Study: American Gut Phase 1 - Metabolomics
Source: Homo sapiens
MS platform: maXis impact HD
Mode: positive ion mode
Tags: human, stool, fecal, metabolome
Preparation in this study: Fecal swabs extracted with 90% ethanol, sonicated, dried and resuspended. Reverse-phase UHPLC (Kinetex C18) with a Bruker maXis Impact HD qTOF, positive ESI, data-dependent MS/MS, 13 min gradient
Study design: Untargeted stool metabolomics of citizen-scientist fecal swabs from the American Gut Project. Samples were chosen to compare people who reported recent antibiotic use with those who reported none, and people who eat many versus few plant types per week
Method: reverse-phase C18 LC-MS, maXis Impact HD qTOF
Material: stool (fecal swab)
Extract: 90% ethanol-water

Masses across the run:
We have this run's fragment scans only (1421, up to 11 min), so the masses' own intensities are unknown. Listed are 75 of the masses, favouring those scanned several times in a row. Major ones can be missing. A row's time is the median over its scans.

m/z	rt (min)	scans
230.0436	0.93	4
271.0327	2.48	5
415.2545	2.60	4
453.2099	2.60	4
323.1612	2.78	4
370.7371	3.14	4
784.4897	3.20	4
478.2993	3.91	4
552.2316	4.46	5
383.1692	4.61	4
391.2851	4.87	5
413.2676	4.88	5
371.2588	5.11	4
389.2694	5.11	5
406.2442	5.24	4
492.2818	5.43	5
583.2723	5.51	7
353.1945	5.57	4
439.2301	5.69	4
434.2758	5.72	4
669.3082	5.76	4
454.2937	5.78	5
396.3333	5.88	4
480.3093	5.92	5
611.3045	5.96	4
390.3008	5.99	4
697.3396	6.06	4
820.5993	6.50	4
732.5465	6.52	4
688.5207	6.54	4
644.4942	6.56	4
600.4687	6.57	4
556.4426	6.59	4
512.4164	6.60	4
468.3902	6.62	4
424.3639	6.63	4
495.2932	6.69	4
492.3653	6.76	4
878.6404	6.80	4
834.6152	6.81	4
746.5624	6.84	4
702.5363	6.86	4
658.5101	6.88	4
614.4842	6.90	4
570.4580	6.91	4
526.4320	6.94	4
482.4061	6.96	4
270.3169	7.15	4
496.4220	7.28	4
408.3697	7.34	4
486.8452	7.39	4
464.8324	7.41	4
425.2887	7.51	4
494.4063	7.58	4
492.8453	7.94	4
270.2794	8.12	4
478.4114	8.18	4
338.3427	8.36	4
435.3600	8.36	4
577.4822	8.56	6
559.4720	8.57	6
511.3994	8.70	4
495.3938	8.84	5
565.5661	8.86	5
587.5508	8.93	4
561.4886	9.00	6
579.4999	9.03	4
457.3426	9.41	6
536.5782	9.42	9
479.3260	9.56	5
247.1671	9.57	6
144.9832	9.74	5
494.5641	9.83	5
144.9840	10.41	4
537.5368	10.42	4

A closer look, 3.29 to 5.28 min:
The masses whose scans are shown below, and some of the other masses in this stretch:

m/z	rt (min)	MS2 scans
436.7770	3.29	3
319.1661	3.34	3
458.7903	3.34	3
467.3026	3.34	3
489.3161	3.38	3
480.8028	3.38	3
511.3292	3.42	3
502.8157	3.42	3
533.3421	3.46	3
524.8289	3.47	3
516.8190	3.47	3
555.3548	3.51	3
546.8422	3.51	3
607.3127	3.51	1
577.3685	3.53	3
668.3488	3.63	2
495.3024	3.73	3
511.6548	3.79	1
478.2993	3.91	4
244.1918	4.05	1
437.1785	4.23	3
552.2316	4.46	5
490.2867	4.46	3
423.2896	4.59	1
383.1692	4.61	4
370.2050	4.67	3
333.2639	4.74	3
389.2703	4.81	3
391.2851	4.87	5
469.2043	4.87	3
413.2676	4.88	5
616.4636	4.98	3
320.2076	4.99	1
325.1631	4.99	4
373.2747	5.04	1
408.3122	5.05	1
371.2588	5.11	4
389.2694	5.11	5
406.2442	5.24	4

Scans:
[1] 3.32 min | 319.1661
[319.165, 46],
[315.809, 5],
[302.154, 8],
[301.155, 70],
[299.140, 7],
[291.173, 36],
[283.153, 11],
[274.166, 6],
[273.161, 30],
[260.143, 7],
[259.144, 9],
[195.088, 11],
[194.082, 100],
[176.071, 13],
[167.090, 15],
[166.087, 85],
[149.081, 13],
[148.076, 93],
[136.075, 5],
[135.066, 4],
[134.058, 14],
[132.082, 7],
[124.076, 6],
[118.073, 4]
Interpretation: C17H23N2O4+; most likely C17H22N2O4 as [M+H]+. No structure assigned. Estimated probability 0.94.
Peak formulas, by exact mass: 319.165 = precursor; 301.155 = C17H21N2O3+ (loss of H2O); 273.161 = C16H21N2O2+ (loss of CH2O2); 259.144 = C15H19N2O2+ (loss of C2H4O2); 176.071 = C10H10NO2+; 166.087 = C9H12NO2+; 148.076 = C9H10NO+; 136.075 = C8H10NO+; 124.076 = C7H10NO+

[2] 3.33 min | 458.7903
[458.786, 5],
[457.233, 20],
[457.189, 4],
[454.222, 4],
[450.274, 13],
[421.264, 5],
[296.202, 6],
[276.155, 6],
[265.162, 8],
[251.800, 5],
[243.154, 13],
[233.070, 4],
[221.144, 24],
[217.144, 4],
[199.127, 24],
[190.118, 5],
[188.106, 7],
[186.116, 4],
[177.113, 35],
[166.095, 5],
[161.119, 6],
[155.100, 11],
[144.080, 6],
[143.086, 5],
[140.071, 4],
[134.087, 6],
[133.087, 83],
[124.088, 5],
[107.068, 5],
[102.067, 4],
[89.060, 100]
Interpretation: Small ions: 144.080 C10H10N+, 89.060 C4H9O2+. Possible markers: 89.060 (polyethylene glycol unit).

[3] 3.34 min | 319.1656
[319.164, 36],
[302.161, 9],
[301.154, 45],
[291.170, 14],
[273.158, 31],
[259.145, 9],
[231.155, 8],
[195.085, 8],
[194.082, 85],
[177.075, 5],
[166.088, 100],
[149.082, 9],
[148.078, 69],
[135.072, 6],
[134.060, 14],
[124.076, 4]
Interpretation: C17H23N2O4+; most likely C17H22N2O4 as [M+H]+. No structure assigned. Estimated probability 0.95.
Peak formulas, by exact mass: 319.164 = precursor; 301.154 = C17H21N2O3+ (loss of H2O); 291.170 = C16H23N2O3+ (loss of CO); 273.158 = C16H21N2O2+ (loss of CH2O2); 194.082 = C10H12NO3+; 134.060 = C8H8NO+; 124.076 = C7H10NO+

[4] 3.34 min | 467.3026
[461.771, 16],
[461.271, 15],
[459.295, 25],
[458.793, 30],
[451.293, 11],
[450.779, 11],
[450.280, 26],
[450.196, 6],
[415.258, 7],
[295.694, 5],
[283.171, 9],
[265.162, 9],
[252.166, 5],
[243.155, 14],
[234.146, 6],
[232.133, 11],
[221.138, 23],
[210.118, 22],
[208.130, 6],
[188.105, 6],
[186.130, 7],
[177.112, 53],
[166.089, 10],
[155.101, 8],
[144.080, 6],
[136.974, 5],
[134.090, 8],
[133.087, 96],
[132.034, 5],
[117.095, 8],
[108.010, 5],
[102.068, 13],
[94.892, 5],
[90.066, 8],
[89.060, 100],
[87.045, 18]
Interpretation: Ion formula probably C26H43O7+. A better scan would help confirm this. Estimated probability 0.75.
Peak formulas, by exact mass: 87.045 = C4H7O2+

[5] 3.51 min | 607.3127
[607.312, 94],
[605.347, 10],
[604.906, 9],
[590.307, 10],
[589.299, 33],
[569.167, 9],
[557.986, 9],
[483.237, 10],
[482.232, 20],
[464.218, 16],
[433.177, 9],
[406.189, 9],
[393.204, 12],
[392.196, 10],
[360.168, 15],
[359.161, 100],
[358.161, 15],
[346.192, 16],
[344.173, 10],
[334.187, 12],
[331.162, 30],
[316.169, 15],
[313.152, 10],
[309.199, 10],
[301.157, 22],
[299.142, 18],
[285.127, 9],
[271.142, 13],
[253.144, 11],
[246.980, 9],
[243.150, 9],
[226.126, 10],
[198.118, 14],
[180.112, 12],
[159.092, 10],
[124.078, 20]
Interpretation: Ion formula probably C33H43N4O7+. A better scan would help confirm this. Estimated probability 0.71.
Peak formulas, by exact mass: 607.312 = precursor; 590.307 = C33H42N4O6+•; 589.299 = C33H41N4O6+ (loss of H2O); 482.232 = C31H32NO4+; 464.218 = C26H30N3O5+; 393.204 = C25H29O4+; 392.196 = C23H26N3O3+; 360.168 = C22H22N3O2+; 358.161 = C15H24N3O7+; 346.192 = C22H24N3O+; 334.187 = C15H28NO7+; 316.169 = C22H22NO+; 301.157 = C22H21O+; 299.142 = C22H19O+; 285.127 = C21H17O+; 271.142 = C16H19N2O2+; 243.150 = C15H19N2O+; 180.112 = C9H14N3O+; 159.092 = C10H11N2+

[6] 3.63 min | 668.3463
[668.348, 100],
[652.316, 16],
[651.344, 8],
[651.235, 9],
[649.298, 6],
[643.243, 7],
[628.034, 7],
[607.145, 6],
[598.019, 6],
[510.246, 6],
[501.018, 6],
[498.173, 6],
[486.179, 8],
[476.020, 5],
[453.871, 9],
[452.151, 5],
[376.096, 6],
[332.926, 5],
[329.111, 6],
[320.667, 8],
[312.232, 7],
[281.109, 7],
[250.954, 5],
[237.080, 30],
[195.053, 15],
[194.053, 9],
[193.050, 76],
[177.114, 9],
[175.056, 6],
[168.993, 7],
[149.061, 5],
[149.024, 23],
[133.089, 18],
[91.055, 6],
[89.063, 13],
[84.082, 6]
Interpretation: The ion is C30H54NO15+. A better scan would help confirm this. Estimated probability 0.92.
Peak formulas, by exact mass: 668.348 = precursor; 652.316 = C29H50NO15+ (loss of CH4); 651.344 = C30H53NO14+•; 486.179 = C18H32NO14+; 312.232 = C21H30NO+; 193.050 = C10H9O4+; 177.114 = C11H15NO+•; 149.024 = C8H5O3+

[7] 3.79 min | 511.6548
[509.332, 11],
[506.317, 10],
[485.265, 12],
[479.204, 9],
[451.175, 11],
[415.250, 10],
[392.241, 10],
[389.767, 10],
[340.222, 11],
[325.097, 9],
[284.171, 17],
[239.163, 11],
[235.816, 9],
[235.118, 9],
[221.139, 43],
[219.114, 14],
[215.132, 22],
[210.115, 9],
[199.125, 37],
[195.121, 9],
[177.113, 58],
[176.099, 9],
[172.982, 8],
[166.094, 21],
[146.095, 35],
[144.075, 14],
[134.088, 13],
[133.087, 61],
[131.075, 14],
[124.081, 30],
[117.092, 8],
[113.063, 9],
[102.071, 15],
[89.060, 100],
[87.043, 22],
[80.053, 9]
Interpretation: Small ions: 117.092 C6H13O2+, 89.060 C4H9O2+, 87.043 C4H7O2+. Possible markers: 89.060 (polyethylene glycol unit).

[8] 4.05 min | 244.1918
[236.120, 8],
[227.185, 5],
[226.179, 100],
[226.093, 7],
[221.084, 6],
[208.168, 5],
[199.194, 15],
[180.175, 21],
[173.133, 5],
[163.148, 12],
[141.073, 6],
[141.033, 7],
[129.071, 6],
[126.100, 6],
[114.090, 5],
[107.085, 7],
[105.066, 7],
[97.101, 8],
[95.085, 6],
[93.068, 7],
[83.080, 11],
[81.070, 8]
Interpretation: C13H26NO3+; most likely C13H25NO3 as [M+H]+. No structure assigned. Estimated probability 0.90.
Peak formulas, by exact mass: 226.179 = C13H24NO2+ (loss of H2O); 208.168 = C13H22NO+ (loss of 2 H2O); 173.133 = C13H17+; 163.148 = C12H19+; 129.071 = C10H9+; 107.085 = C8H11+; 97.101 = C7H13+; 95.085 = C7H11+; 81.070 = C6H9+
Ranked candidates for C13H25NO3 [M+H]+: N-Undecanoylglycine, CCCCCCCCCCC(=O)NCC(=O)O 0.37; other 0.63

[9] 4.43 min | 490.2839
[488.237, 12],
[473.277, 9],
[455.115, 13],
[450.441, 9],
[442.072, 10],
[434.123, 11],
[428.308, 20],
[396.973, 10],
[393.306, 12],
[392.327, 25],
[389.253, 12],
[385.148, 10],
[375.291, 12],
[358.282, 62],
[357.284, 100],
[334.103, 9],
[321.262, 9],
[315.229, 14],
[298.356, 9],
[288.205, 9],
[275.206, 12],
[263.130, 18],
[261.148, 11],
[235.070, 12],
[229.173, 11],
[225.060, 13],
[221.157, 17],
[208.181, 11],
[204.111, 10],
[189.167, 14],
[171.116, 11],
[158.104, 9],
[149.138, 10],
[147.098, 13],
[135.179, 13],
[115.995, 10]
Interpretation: Ion formula probably C24H44NO7S+. A better scan would help confirm this.

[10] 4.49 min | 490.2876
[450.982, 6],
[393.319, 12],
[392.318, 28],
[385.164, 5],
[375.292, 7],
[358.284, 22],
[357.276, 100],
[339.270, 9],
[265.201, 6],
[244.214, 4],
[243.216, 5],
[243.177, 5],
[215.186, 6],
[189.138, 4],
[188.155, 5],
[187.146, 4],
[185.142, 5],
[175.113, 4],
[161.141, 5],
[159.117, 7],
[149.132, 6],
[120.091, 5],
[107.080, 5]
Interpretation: Small ions: 159.117 C12H15+, 149.132 C11H17+.

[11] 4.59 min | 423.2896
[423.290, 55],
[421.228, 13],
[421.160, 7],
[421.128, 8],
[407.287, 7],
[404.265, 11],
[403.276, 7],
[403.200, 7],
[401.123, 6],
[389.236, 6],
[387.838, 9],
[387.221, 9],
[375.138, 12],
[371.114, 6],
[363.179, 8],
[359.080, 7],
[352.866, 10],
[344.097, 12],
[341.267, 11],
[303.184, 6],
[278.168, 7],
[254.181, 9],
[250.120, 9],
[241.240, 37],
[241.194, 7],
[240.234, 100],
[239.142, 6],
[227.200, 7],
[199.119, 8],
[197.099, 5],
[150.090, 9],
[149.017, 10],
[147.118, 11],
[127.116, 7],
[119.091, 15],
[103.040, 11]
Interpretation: Ion formula probably C20H43N2O5S+.

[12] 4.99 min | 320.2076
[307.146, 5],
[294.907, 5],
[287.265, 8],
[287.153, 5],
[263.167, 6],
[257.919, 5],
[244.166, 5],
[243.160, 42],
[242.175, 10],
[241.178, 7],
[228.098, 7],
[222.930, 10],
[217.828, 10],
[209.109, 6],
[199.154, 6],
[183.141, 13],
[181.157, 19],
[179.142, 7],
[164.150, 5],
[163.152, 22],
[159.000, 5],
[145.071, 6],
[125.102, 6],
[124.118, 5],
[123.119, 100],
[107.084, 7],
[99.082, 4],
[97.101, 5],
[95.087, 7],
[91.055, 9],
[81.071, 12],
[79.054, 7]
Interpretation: Ion formula probably C15H30NO6+. Another ion of the same compound would help confirm this. Some main peaks are unassigned, so the spectrum may be mixed.

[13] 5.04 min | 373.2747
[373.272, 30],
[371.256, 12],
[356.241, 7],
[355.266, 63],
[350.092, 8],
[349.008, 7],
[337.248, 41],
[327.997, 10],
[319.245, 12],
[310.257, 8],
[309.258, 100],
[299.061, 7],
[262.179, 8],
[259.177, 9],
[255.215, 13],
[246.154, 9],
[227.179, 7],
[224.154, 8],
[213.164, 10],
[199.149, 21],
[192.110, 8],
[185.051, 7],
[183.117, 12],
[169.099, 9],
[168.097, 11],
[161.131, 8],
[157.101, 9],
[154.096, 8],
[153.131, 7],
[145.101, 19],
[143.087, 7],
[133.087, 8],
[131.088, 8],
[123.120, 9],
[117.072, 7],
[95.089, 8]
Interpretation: The ion is C24H37O3+. Estimated probability 0.95. Class: Steroids and steroid derivatives.
Peak formulas, by exact mass: 373.272 = precursor; 309.258 = C23H33+ (loss of CH2O2 + H2O); 227.179 = C17H23+; 213.164 = C16H21+; 199.149 = C15H19+; 183.117 = C14H15+; 157.101 = C12H13+; 145.101 = C11H13+

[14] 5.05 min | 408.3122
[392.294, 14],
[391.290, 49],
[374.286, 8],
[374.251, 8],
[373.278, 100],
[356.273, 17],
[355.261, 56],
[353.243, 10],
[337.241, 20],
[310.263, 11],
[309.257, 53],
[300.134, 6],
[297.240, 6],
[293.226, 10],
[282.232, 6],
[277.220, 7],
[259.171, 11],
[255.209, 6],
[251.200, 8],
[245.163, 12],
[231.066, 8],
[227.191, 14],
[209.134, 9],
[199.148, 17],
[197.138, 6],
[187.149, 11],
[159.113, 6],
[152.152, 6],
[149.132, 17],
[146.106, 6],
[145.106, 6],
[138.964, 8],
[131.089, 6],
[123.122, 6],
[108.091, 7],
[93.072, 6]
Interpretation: C24H42NO4+; most likely C24H38O4 as [M+NH4]+. No structure assigned.

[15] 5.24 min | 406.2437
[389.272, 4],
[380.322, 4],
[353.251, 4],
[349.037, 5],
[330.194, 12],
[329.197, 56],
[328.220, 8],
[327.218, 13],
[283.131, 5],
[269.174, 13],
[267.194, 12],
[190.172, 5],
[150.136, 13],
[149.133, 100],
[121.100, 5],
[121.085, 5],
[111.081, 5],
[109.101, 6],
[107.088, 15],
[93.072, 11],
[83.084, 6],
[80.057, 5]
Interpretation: C19H36NO8+; most likely C19H32O8 as [M+NH4]+. No structure assigned. Estimated probability 0.94.
Peak formulas, by exact mass: 329.197 = C17H29O6+ (loss of C2H7NO2); 269.174 = C15H25O4+; 267.194 = C16H27O3+; 149.133 = C11H17+; 121.100 = C9H13+; 111.081 = C7H11O+; 109.101 = C8H13+; 83.084 = C6H11+

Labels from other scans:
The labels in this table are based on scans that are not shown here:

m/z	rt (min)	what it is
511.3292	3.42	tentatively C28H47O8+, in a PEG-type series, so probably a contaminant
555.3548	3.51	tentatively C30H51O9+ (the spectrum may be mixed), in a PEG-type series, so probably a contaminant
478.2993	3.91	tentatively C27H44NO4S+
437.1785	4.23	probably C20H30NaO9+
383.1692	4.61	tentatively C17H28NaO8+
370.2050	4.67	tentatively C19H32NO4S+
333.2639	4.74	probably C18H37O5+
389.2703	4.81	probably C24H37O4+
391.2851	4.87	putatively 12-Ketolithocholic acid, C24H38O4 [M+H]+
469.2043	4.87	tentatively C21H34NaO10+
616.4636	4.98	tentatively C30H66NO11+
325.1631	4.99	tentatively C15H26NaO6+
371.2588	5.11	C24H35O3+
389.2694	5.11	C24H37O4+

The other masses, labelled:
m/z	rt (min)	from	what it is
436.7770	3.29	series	probably an ethoxylated polymer, one of a series 44.026 Da apart in neutral mass
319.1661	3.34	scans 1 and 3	probably C17H22N2O4 [M+H]+
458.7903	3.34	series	probably an ethoxylated polymer, one of a series 44.026 Da apart in neutral mass
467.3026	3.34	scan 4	tentatively C26H43O7+, in a PEG-type series, so probably a contaminant
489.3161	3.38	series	probably an ethoxylated polymer, one of a series 44.026 Da apart in neutral mass
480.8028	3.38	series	probably an ethoxylated polymer, one of a series 44.026 Da apart in neutral mass
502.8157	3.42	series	probably an ethoxylated polymer, one of a series 44.026 Da apart in neutral mass
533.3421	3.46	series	probably an ethoxylated polymer, one of a series 44.026 Da apart in neutral mass
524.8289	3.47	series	probably an ethoxylated polymer, one of a series 44.026 Da apart in neutral mass
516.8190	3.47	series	probably an ethoxylated polymer, one of a series 44.026 Da apart in neutral mass
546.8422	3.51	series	probably an ethoxylated polymer, one of a series 44.026 Da apart in neutral mass
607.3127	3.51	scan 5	tentatively C33H43N4O7+
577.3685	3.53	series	probably an ethoxylated polymer, one of a series 44.026 Da apart in neutral mass
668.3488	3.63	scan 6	probably C30H54NO15+
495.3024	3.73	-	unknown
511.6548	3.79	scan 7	unknown
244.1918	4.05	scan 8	probably C13H25NO3 [M+H]+
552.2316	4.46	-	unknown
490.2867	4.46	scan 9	tentatively C24H44NO7S+
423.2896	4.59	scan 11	tentatively C20H43N2O5S+
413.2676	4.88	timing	probably [M+Na]+ of the molecule that gives 391.2851 (putatively 12-Ketolithocholic acid)
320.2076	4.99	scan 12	tentatively C15H30NO6+ (the spectrum may be mixed)
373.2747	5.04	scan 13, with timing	probably [M+H-H2O]+ of the molecule that gives 408.3122 (C24H38O4)
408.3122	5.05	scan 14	probably C24H38O4 [M+NH4]+
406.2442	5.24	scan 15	probably C19H32O8 [M+NH4]+

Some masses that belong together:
- At 4.87 min, 2 masses probably come from one molecule, putatively 12-Ketolithocholic acid (C24H38O4): 391.2851 [M+H]+ and 413.2676 [M+Na]+.
- At 5.05 min, 2 masses probably come from one molecule, C24H38O4: 408.3122 [M+NH4]+ and 373.2747 [M+H-H2O]+.